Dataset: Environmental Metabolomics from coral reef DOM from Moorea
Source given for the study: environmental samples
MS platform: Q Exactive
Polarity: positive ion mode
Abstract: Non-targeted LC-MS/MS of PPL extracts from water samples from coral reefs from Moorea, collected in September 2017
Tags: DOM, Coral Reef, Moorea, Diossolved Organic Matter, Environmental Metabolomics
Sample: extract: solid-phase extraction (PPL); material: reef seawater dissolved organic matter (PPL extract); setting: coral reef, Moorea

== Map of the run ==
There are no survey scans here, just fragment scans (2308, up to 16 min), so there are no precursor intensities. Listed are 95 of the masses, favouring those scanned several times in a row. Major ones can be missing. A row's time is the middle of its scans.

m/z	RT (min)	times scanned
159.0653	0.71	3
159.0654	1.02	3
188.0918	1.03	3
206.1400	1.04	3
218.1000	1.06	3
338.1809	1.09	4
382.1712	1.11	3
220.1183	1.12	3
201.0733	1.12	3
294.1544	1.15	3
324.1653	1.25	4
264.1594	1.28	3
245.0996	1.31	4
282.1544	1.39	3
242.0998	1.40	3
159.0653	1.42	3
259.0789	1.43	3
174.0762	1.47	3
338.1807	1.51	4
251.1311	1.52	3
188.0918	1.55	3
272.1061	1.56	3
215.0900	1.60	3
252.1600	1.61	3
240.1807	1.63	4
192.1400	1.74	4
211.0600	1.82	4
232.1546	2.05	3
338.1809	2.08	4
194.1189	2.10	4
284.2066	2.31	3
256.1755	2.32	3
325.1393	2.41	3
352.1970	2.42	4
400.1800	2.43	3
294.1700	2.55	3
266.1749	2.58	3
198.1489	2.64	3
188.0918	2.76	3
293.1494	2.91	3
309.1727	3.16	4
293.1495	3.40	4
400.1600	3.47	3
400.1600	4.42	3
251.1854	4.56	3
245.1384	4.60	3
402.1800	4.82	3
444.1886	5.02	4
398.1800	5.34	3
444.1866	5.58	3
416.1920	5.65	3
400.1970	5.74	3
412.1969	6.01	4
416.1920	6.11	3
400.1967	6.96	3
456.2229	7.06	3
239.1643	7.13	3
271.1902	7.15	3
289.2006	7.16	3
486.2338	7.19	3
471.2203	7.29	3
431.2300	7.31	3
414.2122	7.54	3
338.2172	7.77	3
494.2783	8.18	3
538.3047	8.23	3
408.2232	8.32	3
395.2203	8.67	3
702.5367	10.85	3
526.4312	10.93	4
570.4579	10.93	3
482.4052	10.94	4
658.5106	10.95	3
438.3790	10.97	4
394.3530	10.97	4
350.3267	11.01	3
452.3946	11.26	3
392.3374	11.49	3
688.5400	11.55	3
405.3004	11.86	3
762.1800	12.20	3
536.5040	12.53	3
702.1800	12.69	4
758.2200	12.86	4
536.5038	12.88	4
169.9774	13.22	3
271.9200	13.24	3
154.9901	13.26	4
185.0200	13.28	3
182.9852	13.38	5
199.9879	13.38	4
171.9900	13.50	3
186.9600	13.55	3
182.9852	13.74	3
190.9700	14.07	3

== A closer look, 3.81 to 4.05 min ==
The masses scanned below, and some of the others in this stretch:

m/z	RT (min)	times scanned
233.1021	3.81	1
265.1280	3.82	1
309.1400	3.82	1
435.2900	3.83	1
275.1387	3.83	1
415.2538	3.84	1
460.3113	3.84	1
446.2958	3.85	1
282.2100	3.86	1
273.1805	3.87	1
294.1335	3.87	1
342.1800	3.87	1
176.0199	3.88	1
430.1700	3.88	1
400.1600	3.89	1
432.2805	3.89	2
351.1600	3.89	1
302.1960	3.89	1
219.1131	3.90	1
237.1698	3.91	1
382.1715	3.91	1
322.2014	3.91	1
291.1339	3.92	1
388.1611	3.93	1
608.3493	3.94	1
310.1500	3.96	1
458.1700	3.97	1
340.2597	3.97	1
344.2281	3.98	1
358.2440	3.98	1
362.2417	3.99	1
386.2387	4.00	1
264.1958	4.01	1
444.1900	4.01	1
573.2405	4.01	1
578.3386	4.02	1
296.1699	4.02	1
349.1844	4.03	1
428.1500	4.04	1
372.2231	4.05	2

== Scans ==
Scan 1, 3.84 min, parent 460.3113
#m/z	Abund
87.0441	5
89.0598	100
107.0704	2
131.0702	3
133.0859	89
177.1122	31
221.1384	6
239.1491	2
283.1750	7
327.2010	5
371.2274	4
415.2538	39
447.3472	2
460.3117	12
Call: [M+NH4]+ of C20H42O10; best candidate, uncertain: PEG-10EO, CCOCCOCCOCCOCCOCCOCCOCCOCCOCCO. Class: Organooxygen compounds.
Structure candidates for C20H42O10 [M+NH4]+, most likely first:
  0.54 PEG-10EO, CCOCCOCCOCCOCCOCCOCCOCCOCCOCCO
  0.46 other
Fragment ions:
  87.0441: C4H7O2+
  89.0598: C4H9O2+
  133.0859: C6H13O3+
  177.1122: C8H17O4+
  221.1384: C10H21O5+
  283.1750: C12H27O7+
  327.2010: C14H31O8+
  415.2538: C18H39O10+ (loss of C2H7N)
  460.3117: C20H46NO10+ precursor

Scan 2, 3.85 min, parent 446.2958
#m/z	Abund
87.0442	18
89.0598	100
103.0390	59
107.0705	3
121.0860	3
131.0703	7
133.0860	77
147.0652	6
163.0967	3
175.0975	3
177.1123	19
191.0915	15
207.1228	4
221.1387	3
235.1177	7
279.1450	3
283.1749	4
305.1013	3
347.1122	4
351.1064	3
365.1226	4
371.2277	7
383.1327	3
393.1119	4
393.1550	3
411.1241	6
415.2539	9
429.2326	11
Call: Likely formula C19H40O10 ([M+NH4]+, ion C19H44NO10+). Class: Organooxygen compounds.
Structure candidates for C19H40O10 [M+NH4]+, most likely first:
  0.46 nonaethylene glycol monomethyl ether, COCCOCCOCCOCCOCCOCCOCCOCCOCCO
  0.54 other
Fragment ions:
  87.0442: C4H7O2+
  89.0598: C4H9O2+
  103.0390: C4H7O3+
  131.0703: C6H11O3+
  133.0860: C6H13O3+
  147.0652: C6H11O4+
  177.1123: C8H17O4+
  191.0915: C8H15O5+
  235.1177: C10H19O6+
  283.1749: C12H27O7+
  371.2277: C16H35O9+ (loss of C3H9NO)
  415.2539: C18H39O10+ (loss of CH5N)

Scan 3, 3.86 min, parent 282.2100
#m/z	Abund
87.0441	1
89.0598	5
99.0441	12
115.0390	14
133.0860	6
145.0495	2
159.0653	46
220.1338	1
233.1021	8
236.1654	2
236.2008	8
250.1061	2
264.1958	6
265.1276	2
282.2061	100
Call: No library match. No confident formula.

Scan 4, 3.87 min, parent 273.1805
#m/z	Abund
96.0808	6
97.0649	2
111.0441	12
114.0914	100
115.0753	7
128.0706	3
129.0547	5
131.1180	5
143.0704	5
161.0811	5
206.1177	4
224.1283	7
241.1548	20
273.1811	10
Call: Likely formula C13H24N2O4 ([M+H]+, ion C13H25N2O4+). Class: Fatty Acyls.
Structure candidates for C13H24N2O4 [M+H]+, most likely first:
  0.07 NC(=O)CCCCCNC(=O)CCCCCC(=O)O (in silico)
  0.05 COC(=O)CCCCC(=O)NCCCCCC(N)=O (in silico)
  0.88 other
Fragment ions:
  96.0808: C6H10N+
  111.0441: C6H7O2+
  114.0914: C6H12NO+
  115.0753: C6H11O2+
  129.0547: C6H9O3+
  131.1180: C6H15N2O+
  143.0704: C7H11O3+
  161.0811: C7H13O4+
  206.1177: C12H16NO2+
  224.1283: C12H18NO3+
  241.1548: C12H21N2O3+ (loss of CH4O)
  273.1811: C13H25N2O4+ precursor

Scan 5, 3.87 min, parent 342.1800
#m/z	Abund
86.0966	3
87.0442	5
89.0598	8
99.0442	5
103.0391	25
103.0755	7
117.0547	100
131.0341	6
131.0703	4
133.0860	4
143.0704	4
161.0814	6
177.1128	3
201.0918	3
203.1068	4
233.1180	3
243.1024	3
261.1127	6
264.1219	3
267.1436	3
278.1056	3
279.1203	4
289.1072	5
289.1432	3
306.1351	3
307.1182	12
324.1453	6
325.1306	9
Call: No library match. No confident formula. Fragments with one fitting formula: 131.0341 C5H7O4+, 117.0547 C5H9O3+, 103.0755 C5H11O2+, 103.0391 C4H7O3+, 89.0598 C4H9O2+, 87.0442 C4H7O2+.

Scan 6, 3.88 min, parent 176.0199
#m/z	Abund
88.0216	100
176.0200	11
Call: Composition C6H10NOS2+; not identified further.
Structure candidates for C6H11NO2S2 [M+H-H2O]+, most likely first:
  0.30 3-(dimethylcarbamothioylsulfanyl)propanoic acid, CN(C)C(=S)SCCC(=O)O
  0.70 other
Fragment ions:
  88.0216: C3H6NS+ (loss of C3H4OS)
  176.0200: C6H10NOS2+ precursor

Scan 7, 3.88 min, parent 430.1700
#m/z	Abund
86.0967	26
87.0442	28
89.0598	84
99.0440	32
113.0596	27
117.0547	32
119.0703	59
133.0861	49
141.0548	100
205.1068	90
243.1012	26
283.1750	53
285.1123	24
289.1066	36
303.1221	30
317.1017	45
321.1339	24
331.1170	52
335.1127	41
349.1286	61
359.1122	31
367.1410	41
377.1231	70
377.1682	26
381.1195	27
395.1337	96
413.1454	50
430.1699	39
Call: Tentative composition C19H28NO10+.
Fragment ions:
  87.0442: C4H7O2+
  89.0598: C4H9O2+
  99.0440: C5H7O2+
  113.0596: C6H9O2+
  117.0547: C5H9O3+
  119.0703: C5H11O3+
  133.0861: C6H13O3+
  141.0548: C7H9O3+
  205.1068: C9H17O5+
  285.1123: C17H17O4+
  289.1066: C16H17O5+
  303.1221: C17H19O5+
  317.1017: C17H17O6+
  321.1339: C17H21O6+
  331.1170: C18H19O6+
  335.1127: C17H19O7+
  349.1286: C18H21O7+
  359.1122: C19H19O7+
  377.1231: C19H21O8+ (loss of 2 H2O + NH3)
  377.1682: C16H27NO9+•
  381.1195: C18H21O9+
  395.1337: C19H23O9+ (loss of H2O + NH3)
  413.1454: C19H25O10+ (loss of NH3)
  430.1699: C19H28NO10+ precursor

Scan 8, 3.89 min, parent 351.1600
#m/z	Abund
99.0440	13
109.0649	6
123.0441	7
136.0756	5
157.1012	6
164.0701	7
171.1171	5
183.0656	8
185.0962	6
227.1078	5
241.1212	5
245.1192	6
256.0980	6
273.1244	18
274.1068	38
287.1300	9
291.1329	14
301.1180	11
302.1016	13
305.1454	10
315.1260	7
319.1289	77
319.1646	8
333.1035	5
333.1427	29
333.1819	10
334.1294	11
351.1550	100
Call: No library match. No confident formula. Fragments with one fitting formula: 171.1171 C13H15+, 157.1012 C12H13+, 136.0756 C8H10NO+, 123.0441 C7H7O2+, 109.0649 C7H9O+, 99.0440 C5H7O2+.

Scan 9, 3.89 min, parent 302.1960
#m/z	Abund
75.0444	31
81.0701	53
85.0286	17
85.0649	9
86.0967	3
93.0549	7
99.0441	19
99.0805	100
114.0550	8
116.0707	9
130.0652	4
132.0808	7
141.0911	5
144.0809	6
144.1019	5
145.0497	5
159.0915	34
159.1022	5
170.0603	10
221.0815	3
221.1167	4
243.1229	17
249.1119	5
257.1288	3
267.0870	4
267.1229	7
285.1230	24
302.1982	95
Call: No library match. No confident formula. Precursor loses C3H9N to 243.1229. Fragments with one fitting formula: 159.1022 C8H15O3+, 159.0915 C10H11N2+, 116.0707 C5H10NO2+, 114.0550 C5H8NO2+, 99.0805 C6H11O+, 99.0441 C5H7O2+, 93.0549 C3H9O3+, 85.0649 C5H9O+, 85.0286 C4H5O2+, 81.0701 C6H9+, 75.0444 C3H7O2+. Often a marker: 159.0915 (tryptophan immonium); isomers are possible.

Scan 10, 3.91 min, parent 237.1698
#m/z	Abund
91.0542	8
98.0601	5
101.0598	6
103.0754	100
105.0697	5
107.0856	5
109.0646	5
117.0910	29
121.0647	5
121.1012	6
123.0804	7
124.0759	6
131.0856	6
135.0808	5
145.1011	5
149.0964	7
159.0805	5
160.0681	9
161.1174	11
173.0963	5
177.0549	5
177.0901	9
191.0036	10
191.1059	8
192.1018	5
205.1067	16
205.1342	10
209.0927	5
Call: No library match. Candidate ion formulas, none certain: C11H25O5+, score 0.21. Fragments with one fitting formula: 161.1174 C8H17O3+, 124.0759 C7H10NO+, 117.0910 C6H13O2+, 103.0754 C5H11O2+.

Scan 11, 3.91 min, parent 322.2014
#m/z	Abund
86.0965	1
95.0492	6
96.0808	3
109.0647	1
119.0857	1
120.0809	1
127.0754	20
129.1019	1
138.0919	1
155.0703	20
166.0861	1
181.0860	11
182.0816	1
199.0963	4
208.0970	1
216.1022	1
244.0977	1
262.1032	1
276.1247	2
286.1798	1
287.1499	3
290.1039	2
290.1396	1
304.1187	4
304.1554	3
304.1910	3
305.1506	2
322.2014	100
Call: Tentative composition C18H28NO4+.
Fragment ions:
  86.0965: C5H12N+
  95.0492: C6H7O+
  96.0808: C6H10N+
  109.0647: C7H9O+
  119.0857: C9H11+
  120.0809: C8H10N+
  127.0754: C7H11O2+
  138.0919: C8H12NO+
  155.0703: C8H11O3+
  166.0861: C9H12NO2+
  181.0860: C10H13O3+
  182.0816: C9H12NO3+
  199.0963: C10H15O4+
  208.0970: C11H14NO3+
  286.1798: C18H24NO2+ (loss of 2 H2O)
  304.1910: C18H26NO3+ (loss of H2O)
  322.2014: C18H28NO4+ precursor

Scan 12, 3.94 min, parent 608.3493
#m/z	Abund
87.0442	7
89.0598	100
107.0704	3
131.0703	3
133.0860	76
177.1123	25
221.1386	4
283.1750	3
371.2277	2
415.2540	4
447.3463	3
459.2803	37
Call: Likely formula C25H50O15 ([M+NH4]+, ion C25H54NO15+). Class: Organooxygen compounds.
Structure candidates for C25H50O15 [M+NH4]+, most likely first:
  0.13 OCCOCCOCCOCCOCCOCCOCCOCCOCCOCCOC1OCC(O)C(O)C1O (in silico)
  0.06 OCCOCCOCCOCCOCCOCCOCCOCCOCCOCCOC1OC(CO)C(O)C1O (in silico)
  0.04 O=C(O)OCCOCCOCCOCCOCCOCCOCCOCCOCCOCCOCCOCCO
  0.77 other
Fragment ions:
  87.0442: C4H7O2+
  89.0598: C4H9O2+
  133.0860: C6H13O3+
  177.1123: C8H17O4+
  221.1386: C10H21O5+
  415.2540: C18H39O10+
  459.2803: C20H43O11+

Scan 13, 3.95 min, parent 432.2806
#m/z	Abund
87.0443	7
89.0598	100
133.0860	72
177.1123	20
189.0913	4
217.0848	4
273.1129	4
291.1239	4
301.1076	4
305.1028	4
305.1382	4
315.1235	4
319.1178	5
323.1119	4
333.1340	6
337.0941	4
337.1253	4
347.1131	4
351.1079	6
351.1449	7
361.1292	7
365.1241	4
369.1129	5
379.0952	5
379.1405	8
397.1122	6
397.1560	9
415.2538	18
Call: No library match. No confident formula. Precursor loses NH3 to 415.2538. Fragments with one fitting formula: 133.0860 C6H13O3+, 89.0598 C4H9O2+, 87.0443 C4H7O2+. Often a marker: 133.0860 (polyethylene glycol unit), 89.0598 (polyethylene glycol unit); isomers are possible.

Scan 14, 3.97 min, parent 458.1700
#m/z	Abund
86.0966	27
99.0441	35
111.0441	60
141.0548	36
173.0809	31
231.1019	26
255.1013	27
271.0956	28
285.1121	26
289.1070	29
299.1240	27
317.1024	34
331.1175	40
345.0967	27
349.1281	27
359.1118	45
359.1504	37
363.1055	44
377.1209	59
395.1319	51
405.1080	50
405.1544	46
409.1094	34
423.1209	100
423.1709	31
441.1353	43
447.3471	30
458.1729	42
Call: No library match. No confident formula. Fragments with one fitting formula: 141.0548 C7H9O3+, 111.0441 C6H7O2+, 99.0441 C5H7O2+, 86.0966 C5H12N+. Often a marker: 86.0966 (leucine or isoleucine immonium); isomers are possible.

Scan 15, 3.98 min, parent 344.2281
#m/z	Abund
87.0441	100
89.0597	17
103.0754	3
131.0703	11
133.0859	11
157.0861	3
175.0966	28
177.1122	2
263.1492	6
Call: [M+NH4]+ of C14H30O8; best candidate, uncertain: heptaethylene glycol, OCCOCCOCCOCCOCCOCCOCCO.
Structure candidates for C14H30O8 [M+NH4]+, most likely first:
  0.67 heptaethylene glycol, OCCOCCOCCOCCOCCOCCOCCO
  0.33 other
Fragment ions:
  87.0441: C4H7O2+
  89.0597: C4H9O2+
  131.0703: C6H11O3+
  133.0859: C6H13O3+
  175.0966: C8H15O4+
  263.1492: C12H23O6+

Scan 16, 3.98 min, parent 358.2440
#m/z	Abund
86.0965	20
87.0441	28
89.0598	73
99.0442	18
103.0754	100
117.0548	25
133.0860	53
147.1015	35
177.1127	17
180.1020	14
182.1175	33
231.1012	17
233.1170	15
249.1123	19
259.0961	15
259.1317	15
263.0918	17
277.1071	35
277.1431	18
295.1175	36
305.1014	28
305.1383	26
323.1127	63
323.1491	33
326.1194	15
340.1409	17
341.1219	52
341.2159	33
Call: Composition C15H36NO8+; not identified further.

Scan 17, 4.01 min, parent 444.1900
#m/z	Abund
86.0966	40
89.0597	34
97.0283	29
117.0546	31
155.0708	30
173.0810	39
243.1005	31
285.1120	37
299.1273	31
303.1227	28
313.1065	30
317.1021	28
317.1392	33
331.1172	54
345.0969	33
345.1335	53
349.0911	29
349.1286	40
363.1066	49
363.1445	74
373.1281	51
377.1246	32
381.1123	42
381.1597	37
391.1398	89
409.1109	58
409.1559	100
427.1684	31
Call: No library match. No confident formula. Fragments with one fitting formula: 155.0708 C8H11O3+, 117.0546 C5H9O3+, 97.0283 C5H5O2+, 89.0597 C4H9O2+, 86.0966 C5H12N+. Often a marker: 89.0597 (polyethylene glycol unit), 86.0966 (leucine or isoleucine immonium); isomers are possible.

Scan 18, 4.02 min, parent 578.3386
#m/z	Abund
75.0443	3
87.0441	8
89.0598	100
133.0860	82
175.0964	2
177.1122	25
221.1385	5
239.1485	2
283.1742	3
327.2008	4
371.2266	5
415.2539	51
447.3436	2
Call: Tentative composition C24H52NO14+. Class: Organooxygen compounds.
Fragment ions:
  87.0441: C4H7O2+
  89.0598: C4H9O2+
  133.0860: C6H13O3+
  177.1122: C8H17O4+
  221.1385: C10H21O5+
  327.2008: C14H31O8+
  371.2266: C16H35O9+
  415.2539: C18H39O10+

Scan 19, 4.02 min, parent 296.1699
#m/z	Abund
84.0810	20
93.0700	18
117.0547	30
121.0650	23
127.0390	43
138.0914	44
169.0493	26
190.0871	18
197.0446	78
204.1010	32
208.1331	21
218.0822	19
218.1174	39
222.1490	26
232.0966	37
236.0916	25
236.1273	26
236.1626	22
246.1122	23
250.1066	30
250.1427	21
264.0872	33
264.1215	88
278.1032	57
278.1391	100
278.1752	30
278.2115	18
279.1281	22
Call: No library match. No confident formula. Fragments with one fitting formula: 121.0650 C8H9O+, 117.0547 C5H9O3+, 93.0700 C7H9+, 84.0810 C5H10N+. Often a marker: 84.0810 (lysine or pipecolate immonium); isomers are possible.

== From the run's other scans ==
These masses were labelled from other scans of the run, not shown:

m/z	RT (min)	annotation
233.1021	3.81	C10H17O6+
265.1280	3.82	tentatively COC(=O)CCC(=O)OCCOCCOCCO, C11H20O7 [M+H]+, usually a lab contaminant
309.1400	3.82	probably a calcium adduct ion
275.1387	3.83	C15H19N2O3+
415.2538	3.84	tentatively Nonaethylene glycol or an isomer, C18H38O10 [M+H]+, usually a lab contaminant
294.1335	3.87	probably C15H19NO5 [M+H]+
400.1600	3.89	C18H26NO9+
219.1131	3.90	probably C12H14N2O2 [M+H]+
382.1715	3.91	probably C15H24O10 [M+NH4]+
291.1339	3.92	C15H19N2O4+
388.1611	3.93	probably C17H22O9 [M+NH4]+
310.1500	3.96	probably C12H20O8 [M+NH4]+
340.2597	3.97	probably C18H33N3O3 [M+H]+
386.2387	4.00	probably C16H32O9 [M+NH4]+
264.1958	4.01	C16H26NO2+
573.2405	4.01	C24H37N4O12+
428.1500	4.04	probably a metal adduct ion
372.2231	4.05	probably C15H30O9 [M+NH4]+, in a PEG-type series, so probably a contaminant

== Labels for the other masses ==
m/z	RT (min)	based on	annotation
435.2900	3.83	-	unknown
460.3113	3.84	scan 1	tentatively PEG-10EO, C20H42O10 [M+NH4]+, usually a lab contaminant
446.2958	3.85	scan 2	probably C19H40O10 [M+NH4]+
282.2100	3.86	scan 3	unknown
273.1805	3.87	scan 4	probably C13H24N2O4 [M+H]+
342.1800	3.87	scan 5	unknown
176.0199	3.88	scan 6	C6H10NOS2+
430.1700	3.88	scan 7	tentatively C19H28NO10+
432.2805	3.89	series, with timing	probably [M+NH4]+ of the molecule that gives 415.2538 (tentatively Nonaethylene glycol or an isomer), usually a lab contaminant
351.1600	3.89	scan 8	unknown
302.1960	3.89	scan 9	unknown
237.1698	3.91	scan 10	unknown
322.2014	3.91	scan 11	tentatively C18H28NO4+
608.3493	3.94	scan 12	probably C25H50O15 [M+NH4]+
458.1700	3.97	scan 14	unknown
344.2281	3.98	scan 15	tentatively heptaethylene glycol, C14H30O8 [M+NH4]+, usually a lab contaminant
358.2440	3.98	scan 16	probably C15H36NO8+
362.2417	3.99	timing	probably [M+Na]+ of the molecule that gives 340.2597 (C18H33N3O3)
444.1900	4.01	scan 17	unknown
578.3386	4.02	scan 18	tentatively C24H52NO14+
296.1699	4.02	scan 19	unknown
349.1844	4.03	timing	probably [M+Na]+ of the molecule that gives 344.2281 (tentatively heptaethylene glycol), usually a lab contaminant

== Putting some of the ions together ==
- At 3.84 min, 2 masses probably come from one molecule, tentatively Nonaethylene glycol or an isomer (C18H38O10), usually a lab contaminant: 415.2538 [M+H]+ and 432.2805 [M+NH4]+.
- At 3.97 min, 2 masses probably come from one molecule, C18H33N3O3: 340.2597 [M+H]+ and 362.2417 [M+Na]+.
- At 3.98 min, 2 masses probably come from one molecule, tentatively heptaethylene glycol (C14H30O8), usually a lab contaminant: 344.2281 [M+NH4]+ and 349.1844 [M+Na]+.